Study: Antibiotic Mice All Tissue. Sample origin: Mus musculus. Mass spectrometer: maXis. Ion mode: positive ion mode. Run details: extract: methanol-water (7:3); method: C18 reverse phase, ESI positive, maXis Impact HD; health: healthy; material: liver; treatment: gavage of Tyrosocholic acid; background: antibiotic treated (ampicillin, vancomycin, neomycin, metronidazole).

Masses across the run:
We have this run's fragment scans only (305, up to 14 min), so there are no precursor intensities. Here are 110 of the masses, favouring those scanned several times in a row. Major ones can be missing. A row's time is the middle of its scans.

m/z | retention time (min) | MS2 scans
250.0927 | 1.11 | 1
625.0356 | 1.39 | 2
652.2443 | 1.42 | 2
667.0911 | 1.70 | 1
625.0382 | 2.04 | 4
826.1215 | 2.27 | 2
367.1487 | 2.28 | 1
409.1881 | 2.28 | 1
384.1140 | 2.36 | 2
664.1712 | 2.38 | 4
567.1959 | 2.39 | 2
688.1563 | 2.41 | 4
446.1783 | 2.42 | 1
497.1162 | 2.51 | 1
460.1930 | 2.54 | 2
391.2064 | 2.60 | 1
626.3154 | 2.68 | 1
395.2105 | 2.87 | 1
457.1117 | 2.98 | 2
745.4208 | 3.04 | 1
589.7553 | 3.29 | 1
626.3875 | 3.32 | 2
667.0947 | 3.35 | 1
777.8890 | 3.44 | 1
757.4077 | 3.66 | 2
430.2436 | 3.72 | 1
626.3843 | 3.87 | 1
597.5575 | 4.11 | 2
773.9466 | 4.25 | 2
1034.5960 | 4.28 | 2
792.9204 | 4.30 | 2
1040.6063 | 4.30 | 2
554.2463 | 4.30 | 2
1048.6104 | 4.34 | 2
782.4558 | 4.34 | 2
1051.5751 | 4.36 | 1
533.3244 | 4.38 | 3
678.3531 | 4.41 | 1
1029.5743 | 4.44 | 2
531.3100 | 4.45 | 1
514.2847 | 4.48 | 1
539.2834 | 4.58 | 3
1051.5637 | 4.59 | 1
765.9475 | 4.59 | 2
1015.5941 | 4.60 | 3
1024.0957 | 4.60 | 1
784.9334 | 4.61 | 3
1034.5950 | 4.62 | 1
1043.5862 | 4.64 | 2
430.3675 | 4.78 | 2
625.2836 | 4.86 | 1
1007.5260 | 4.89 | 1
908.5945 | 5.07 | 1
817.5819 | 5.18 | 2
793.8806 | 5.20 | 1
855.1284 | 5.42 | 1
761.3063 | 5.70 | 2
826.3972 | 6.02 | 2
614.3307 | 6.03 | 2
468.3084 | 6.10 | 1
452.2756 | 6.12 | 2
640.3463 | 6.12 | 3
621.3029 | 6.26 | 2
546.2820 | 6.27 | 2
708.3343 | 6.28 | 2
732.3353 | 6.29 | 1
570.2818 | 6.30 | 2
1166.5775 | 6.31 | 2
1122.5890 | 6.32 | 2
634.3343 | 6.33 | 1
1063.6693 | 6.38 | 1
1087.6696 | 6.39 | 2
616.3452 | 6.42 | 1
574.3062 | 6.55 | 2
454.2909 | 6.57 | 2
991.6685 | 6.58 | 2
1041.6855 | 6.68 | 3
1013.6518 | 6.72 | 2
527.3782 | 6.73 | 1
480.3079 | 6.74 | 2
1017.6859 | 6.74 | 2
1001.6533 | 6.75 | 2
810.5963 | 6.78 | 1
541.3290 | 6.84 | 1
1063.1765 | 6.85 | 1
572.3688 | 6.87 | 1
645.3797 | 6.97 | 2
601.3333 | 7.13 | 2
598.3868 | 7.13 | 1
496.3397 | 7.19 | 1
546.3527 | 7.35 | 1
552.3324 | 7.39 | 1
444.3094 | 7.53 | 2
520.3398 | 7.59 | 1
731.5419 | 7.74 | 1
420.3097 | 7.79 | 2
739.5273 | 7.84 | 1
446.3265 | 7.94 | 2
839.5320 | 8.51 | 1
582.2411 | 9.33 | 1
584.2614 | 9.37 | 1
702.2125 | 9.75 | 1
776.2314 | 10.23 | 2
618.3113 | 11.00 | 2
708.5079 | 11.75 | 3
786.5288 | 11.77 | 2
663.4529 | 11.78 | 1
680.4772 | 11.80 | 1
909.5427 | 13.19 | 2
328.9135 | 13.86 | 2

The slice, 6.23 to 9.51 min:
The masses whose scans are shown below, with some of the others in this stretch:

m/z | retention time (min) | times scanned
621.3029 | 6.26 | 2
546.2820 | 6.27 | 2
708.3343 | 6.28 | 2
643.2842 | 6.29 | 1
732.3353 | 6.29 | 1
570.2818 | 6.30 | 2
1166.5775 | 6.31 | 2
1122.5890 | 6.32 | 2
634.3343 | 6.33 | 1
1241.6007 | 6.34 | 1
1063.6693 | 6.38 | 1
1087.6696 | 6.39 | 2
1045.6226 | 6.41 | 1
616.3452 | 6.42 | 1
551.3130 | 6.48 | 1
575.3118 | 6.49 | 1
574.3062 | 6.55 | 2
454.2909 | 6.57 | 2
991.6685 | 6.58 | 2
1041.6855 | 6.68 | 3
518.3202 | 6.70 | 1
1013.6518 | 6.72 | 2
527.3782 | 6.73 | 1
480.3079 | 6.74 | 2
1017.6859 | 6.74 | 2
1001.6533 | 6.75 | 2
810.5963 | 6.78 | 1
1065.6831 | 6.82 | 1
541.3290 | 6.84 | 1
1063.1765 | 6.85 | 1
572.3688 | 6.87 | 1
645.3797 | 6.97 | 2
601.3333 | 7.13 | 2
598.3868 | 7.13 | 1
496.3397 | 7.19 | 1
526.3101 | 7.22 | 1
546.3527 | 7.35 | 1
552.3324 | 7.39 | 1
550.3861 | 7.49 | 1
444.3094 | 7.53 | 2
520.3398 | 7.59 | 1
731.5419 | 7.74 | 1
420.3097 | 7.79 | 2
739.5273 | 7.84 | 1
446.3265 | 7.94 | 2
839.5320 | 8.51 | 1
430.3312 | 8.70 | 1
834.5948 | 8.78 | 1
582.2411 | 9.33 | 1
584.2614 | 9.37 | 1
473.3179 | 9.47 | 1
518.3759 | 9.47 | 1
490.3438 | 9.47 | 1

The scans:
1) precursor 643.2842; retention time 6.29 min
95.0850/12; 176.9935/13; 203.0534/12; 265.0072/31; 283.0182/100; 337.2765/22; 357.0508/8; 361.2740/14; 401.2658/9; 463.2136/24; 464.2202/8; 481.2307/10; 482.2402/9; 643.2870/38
Tentatively the lipid LPI 20:4 (C29H49O12P, [M+Na]+). Confidence 0.54.
Peak assignments:
- 95.0850: C7H11+
- 203.0534: C8H11O6+
- 265.0072: C6H11NaO8P+
- 283.0182: C6H13NaO9P+
- 361.2740: C23H37O3+
- 481.2307: C23H39NaO7P+
- 643.2870: C29H49NaO12P+ (precursor)

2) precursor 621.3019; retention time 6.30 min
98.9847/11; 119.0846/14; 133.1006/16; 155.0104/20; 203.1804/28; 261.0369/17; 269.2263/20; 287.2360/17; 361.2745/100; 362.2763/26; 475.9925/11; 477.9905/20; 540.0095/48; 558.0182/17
Elutes with scan 1, and together they fit one molecule, C29H49O12P, as [M+Na]+ there and [M+H]+ here. Probably LPI 20:4, C29H49O12P, as [M+H]+. Confidence 0.82.
Peak assignments:
- 98.9847: H4O4P+
- 119.0846: C9H11+
- 133.1006: C10H13+
- 155.0104: C3H8O5P+
- 269.2263: C20H29+
- 287.2360: C20H31O+
- 361.2745: C23H37O3+

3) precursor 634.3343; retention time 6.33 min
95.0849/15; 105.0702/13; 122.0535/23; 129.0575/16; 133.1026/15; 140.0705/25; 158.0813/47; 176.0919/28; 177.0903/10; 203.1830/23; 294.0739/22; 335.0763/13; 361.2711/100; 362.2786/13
Low-mass fragments fit 158.0813 C7H12NO3+, 140.0705 C7H10NO2+, 105.0702 C8H9+, 95.0849 C7H11+. Formula: undetermined. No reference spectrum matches.

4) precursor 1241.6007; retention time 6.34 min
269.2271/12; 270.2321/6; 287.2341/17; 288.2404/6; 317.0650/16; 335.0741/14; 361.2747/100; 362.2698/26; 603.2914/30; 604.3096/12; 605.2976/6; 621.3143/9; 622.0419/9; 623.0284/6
Appears at about the same time as scan 2, and together they fit one molecule, C29H49O12P, as [M+H]+ there and [2M+H]+ here. Probably LPI 20:4, C29H49O12P, as [2M+H]+. Another ion of the same compound would help confirm this. Confidence 0.78.
Peak assignments:
- 287.2341: C20H31O+

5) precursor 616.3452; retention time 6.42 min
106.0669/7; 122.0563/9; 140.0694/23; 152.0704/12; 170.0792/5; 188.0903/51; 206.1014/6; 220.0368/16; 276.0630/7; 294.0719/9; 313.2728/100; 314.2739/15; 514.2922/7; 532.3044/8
Ion C27H55NO12P+, likely [M+H]+ of C27H54NO12P; structure open. Confidence 0.90. Class: Glycerophospholipids.
Ranked candidates for C27H54NO12P [M+H]+:
- CCCCCCCCCCCCCCCC(=O)OCC(O)COP(=O)(O)OCCNCC1(O)OCC(O)C(O)C1O 23%
- CCCCCCCCCCCCCCCC(=O)OC(CO)COP(=O)(O)OCCNCC1(O)OCC(O)C(O)C1O 9%
- not listed 68%
Peak assignments:
- 140.0694: C7H10NO2+
- 152.0704: C8H10NO2+
- 188.0903: C8H14NO4+
- 206.1014: C8H16NO5+
- 220.0368: C7H11NO5P+
- 294.0719: C10H17NO7P+
- 313.2728: C19H37O3+
- 514.2922: C26H45NO7P+
- 532.3044: C26H47NO8P+

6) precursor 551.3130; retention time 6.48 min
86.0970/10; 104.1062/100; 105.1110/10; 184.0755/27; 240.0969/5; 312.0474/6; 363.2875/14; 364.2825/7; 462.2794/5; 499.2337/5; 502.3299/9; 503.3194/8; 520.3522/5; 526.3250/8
The ion is C30H48O7P+. Another ion of the same compound would help confirm this. Some main peaks are unassigned, so the spectrum may be mixed.

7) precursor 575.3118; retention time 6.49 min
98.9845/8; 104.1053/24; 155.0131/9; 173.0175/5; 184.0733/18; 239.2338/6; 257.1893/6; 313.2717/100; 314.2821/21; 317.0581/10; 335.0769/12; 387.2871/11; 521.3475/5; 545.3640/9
The ion is C30H49NaO7P+. Another ion of the same compound would help confirm this. Confidence 0.93.
Peak assignments:
- 257.1893: C18H25O+
- 313.2717: C19H37O3+

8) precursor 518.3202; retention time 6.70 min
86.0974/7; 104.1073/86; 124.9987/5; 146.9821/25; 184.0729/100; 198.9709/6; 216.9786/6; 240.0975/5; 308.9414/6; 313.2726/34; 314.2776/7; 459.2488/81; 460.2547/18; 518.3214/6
The ion is C24H50NNaO7P+. Confidence 1.00. Class: Glycerophospholipids.
Peak assignments:
- 104.1073: C5H14NO+
- 146.9821: C2H5NaO4P+
- 313.2726: C19H37O3+
- 459.2488: C21H41NaO7P+
- 518.3214: C24H50NNaO7P+ (precursor)

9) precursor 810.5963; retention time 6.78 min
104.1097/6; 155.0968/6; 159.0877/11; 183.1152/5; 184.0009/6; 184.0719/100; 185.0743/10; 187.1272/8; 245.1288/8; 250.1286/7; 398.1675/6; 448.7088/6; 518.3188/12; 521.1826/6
Lipid: PC 38:4 (C46H84NO8P, [M+H]+).
Peak assignments:
- 183.1152: C14H15+
- 184.0009: C3H7NO6P+
- 184.0719: C5H15NO4P+
- 245.1288: C12H22O3P+
- 518.3188: C26H49NO7P+

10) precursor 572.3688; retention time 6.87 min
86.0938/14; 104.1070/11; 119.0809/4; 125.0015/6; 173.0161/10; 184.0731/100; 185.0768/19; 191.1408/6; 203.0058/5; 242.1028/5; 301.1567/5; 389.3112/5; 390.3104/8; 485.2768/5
[M+H]+ of LPC 22:4, C30H54NO7P (rule-based lipid annotation).
Peak assignments:
- 104.1070: C5H14NO+
- 184.0731: C5H15NO4P+
- 390.3104: C21H45NO3P+

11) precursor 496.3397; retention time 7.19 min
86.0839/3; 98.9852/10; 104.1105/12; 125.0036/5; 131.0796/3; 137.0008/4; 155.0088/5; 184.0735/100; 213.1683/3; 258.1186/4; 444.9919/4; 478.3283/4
The ion is C24H51NO7P+. Confidence 0.98. Class: Glycerophospholipids. This scan alone may not settle the call.
Peak assignments:
- 155.0088: C3H8O5P+
- 184.0735: C5H15NO4P+

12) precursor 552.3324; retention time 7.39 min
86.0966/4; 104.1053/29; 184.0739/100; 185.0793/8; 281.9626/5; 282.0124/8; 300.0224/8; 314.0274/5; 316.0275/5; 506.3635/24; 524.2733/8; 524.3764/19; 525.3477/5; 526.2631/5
Tentatively the lipid LPS 20:1 (C26H50NO9P, [M+H]+). This scan alone may not settle the call. Confidence 0.54.
Peak assignments:
- 86.0966: C5H12N+

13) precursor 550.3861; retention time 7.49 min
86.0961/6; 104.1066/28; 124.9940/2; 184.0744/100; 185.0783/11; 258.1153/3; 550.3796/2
[M+H]+ of LPC 20:1, C28H56NO7P. Confidence 0.98.
Peak assignments:
- 86.0961: C5H12N+
- 104.1066: C5H14NO+
- 550.3796: C28H57NO7P+ (precursor)

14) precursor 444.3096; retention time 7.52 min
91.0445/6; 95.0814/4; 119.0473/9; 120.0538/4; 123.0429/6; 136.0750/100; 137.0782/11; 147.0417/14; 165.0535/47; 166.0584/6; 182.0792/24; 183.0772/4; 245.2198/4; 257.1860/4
Lipid FA 18:2 amide of tyrosine (C27H41NO4, [M+H]+), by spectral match.
Peak assignments:
- 123.0429: C7H7O2+
- 136.0750: C8H10NO+
- 165.0535: C9H9O3+

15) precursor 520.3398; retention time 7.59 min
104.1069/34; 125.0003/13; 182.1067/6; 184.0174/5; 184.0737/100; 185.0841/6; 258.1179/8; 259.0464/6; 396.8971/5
Lipid: LPC 18:2 (C26H50NO7P, [M+H]+).
Peak assignments:
- 104.1069: C5H14NO+
- 125.0003: C2H6O4P+
- 184.0737: C5H15NO4P+

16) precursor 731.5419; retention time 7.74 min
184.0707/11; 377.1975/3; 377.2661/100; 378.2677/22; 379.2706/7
The ion is C42H76NaO8+. This scan alone may not settle the call. Confidence 0.92.

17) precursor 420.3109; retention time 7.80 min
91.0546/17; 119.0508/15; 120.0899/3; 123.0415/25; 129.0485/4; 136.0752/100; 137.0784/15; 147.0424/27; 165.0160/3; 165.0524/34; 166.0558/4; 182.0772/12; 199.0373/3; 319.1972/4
[M+H]+ of Tyr-C16:0 (C25H41NO4); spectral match. CCCCCCCCCCCCCCCC(=O)NC(Cc1ccc(O)cc1)C(=O)O The spectrum does not place double bonds or branches. Belongs to Organic acids and derivatives / Carboxylic acids and derivatives.
Peak assignments:
- 91.0546: C7H7+
- 136.0752: C8H10NO+

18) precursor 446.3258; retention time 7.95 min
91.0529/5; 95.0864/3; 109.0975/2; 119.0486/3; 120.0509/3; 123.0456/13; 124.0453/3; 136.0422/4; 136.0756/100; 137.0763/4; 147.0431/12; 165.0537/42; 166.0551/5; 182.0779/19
The ion is C27H44NO4+. Confidence 0.97. Class: Carboxylic acids and derivatives. This scan alone may not settle the call.
Peak assignments:
- 91.0529: C7H7+
- 136.0756: C8H10NO+
- 147.0431: C9H7O2+
- 165.0537: C9H9O3+

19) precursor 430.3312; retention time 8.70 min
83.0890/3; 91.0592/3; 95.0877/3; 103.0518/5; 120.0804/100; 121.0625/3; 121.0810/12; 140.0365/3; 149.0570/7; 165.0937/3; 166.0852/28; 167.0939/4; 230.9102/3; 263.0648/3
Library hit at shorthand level: FA 18:1 amide of phenylalanine | C27H43NO3 | [M+H]+.
Peak assignments:
- 120.0804: C8H10N+
- 166.0852: C9H12NO2+

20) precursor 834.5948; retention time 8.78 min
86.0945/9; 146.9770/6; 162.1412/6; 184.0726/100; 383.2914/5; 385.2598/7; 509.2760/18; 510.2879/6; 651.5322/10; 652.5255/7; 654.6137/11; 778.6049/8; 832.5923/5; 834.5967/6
Ion C48H85NO8P+, likely [M+H]+ of C48H84NO8P; structure open. Confidence 0.89.
Peak assignments:
- 184.0726: C5H15NO4P+
- 654.6137: C44H80NO2+
- 778.6049: C46H85NO6P+

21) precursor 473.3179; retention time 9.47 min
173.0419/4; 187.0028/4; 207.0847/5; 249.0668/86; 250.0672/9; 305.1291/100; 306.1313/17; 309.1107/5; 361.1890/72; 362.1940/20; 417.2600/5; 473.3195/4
Ion C29H46O3P+, likely [M+H]+ of C29H45O3P; structure open. Confidence 0.92. Class: Benzene and substituted derivatives.
Ranked candidates for C29H45O3P [M+H]+:
- CC(C)(C)c1ccc(OP(C)(=O)Oc2ccc(C(C)(C)C)cc2C(C)(C)C)c(C(C)(C)C)c1 25%
- bis(2,4-ditert-butylphenyl) methyl phosphite, COP(Oc1ccc(C(C)(C)C)cc1C(C)(C)C)Oc1ccc(C(C)(C)C)cc1C(C)(C)C 14%
- Cc1cc(C(C)(C)C)c(OP(O)Oc2ccc(C(C)(C)C)cc2C(C)(C)C)c(C(C)(C)C)c1 11%
- not listed 50%
Peak assignments:
- 249.0668: C13H14O3P+
- 305.1291: C17H22O3P+
- 361.1890: C21H30O3P+
- 473.3195: C29H46O3P+ (precursor)

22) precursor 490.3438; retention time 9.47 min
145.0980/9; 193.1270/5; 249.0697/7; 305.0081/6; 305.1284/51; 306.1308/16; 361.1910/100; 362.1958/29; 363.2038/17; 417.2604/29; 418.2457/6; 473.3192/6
Elutes with scan 21, and together they fit one molecule, C29H45O3P, as [M+H]+ there and [M+NH4]+ here. So this ion is probably C29H49NO3P+.
Peak assignments:
- 305.1284: C17H22O3P+
- 361.1910: C21H30O3P+

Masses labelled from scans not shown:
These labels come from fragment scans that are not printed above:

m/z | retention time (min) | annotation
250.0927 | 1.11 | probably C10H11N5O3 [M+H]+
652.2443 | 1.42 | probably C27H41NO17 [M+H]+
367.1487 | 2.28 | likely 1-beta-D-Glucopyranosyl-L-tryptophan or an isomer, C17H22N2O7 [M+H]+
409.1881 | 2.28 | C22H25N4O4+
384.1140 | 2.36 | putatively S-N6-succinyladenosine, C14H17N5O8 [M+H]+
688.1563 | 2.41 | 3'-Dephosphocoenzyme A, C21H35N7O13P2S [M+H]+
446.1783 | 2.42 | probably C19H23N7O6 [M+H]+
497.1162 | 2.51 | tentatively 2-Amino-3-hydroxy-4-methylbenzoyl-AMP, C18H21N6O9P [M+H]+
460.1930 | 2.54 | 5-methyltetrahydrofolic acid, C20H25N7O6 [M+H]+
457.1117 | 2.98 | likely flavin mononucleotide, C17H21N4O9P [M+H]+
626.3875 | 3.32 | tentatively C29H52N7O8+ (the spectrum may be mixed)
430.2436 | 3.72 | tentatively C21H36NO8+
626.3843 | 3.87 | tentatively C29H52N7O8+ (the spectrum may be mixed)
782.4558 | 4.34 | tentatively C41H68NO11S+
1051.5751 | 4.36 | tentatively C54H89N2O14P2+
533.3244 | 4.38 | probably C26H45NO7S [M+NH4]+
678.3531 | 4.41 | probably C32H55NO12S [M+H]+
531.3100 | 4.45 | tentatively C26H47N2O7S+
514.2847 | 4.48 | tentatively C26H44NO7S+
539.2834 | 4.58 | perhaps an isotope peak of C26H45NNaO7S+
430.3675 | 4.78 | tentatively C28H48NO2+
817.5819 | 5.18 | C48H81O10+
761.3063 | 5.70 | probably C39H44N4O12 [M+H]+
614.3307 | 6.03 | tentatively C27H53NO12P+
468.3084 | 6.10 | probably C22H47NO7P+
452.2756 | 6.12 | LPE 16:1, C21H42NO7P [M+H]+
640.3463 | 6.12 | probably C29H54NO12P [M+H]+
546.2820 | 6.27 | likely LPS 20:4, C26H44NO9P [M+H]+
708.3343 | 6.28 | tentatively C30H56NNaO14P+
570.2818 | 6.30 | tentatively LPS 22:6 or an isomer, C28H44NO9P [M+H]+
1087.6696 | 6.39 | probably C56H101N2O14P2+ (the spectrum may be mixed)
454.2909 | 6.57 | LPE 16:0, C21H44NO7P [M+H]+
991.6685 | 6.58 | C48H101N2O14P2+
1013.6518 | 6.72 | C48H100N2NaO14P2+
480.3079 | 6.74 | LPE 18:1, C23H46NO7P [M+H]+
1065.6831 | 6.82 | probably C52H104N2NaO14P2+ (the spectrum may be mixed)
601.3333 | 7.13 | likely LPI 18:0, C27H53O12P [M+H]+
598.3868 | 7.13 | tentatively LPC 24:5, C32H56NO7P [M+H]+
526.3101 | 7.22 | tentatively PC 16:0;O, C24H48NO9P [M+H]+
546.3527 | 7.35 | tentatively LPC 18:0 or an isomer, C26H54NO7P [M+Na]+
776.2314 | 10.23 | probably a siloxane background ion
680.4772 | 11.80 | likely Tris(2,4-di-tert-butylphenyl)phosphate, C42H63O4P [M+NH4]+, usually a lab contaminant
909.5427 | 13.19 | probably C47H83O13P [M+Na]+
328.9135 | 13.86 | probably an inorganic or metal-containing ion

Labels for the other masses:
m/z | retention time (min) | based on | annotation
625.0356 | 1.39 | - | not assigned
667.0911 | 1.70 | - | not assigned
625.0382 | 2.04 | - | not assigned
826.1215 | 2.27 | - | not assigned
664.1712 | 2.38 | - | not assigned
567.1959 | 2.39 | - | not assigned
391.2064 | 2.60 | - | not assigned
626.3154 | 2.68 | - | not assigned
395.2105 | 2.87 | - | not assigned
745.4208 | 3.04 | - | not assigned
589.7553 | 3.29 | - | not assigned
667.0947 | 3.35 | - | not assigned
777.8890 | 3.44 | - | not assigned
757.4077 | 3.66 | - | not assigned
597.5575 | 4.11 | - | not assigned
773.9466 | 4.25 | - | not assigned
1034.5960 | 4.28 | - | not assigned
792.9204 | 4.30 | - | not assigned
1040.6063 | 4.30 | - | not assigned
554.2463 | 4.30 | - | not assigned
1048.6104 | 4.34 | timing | probably [2M+NH4]+ of the molecule that gives 533.3244 (C26H45NO7S)
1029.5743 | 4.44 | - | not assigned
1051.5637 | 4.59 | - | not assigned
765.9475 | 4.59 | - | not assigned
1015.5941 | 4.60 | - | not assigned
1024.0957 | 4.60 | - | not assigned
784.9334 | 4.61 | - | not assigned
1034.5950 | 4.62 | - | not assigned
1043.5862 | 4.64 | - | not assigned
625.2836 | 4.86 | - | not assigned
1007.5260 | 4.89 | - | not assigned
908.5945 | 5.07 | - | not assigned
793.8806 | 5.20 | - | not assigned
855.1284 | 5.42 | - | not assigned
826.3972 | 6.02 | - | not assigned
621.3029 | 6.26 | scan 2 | likely LPI 20:4, C29H49O12P [M+H]+
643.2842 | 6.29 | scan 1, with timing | probably [M+Na]+ of the molecule that gives 621.3029 (likely LPI 20:4)
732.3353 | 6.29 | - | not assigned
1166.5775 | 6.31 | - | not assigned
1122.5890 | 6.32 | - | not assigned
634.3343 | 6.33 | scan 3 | not assigned
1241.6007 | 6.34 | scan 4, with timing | probably [2M+H]+ of the molecule that gives 621.3029 (likely LPI 20:4)
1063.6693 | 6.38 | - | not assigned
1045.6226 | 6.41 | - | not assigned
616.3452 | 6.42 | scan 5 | probably C27H54NO12P [M+H]+
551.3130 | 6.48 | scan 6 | probably C30H48O7P+ (the spectrum may be mixed)
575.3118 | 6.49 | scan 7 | probably C30H49NaO7P+
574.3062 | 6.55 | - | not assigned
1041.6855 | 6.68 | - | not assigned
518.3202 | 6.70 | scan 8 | C24H50NNaO7P+
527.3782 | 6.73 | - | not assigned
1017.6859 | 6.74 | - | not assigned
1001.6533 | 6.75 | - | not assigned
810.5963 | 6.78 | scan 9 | PC 38:4, C46H84NO8P [M+H]+
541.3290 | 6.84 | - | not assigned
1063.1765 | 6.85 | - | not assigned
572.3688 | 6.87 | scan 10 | LPC 22:4, C30H54NO7P [M+H]+
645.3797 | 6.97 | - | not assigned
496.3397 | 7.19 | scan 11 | probably C24H51NO7P+
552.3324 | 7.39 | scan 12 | tentatively LPS 20:1, C26H50NO9P [M+H]+
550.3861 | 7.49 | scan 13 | LPC 20:1, C28H56NO7P [M+H]+
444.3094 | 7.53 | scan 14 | putatively FA 18:2 amide of tyrosine, C27H41NO4 [M+H]+
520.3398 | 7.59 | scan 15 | LPC 18:2, C26H50NO7P [M+H]+
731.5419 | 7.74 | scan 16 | probably C42H76NaO8+
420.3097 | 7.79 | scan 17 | putatively Tyr-C16:0 or an isomer, C25H41NO4 [M+H]+
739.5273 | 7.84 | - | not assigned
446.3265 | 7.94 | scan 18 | probably C27H44NO4+
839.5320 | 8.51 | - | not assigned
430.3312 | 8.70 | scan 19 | putatively FA 18:1 amide of phenylalanine, C27H43NO3 [M+H]+
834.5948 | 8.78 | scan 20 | probably C48H84NO8P [M+H]+
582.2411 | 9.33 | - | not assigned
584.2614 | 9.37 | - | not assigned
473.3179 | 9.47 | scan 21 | probably C29H45O3P [M+H]+
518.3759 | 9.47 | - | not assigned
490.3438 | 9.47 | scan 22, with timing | probably [M+NH4]+ of the molecule that gives 473.3179 (C29H45O3P)
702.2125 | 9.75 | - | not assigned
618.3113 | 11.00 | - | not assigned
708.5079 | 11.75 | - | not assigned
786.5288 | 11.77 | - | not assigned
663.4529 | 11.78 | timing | probably [M+H]+ of the molecule that gives 680.4772 (likely Tris(2,4-di-tert-butylphenyl)phosphate), usually a lab contaminant

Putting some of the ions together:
- At 4.38 min, 2 masses probably come from one molecule, C26H45NO7S: 533.3244 [M+NH4]+ and 1048.6104 [2M+NH4]+.
- At 6.26 min, 3 masses probably come from one molecule, likely LPI 20:4 (C29H49O12P): 621.3029 [M+H]+, 643.2842 [M+Na]+ and 1241.6007 [2M+H]+.
- At 9.47 min, 2 masses probably come from one molecule, C29H45O3P: 473.3179 [M+H]+ and 490.3438 [M+NH4]+.
- At 11.80 min, 2 masses probably come from one molecule, likely Tris(2,4-di-tert-butylphenyl)phosphate (C42H63O4P), usually a lab contaminant: 680.4772 [M+NH4]+ and 663.4529 [M+H]+.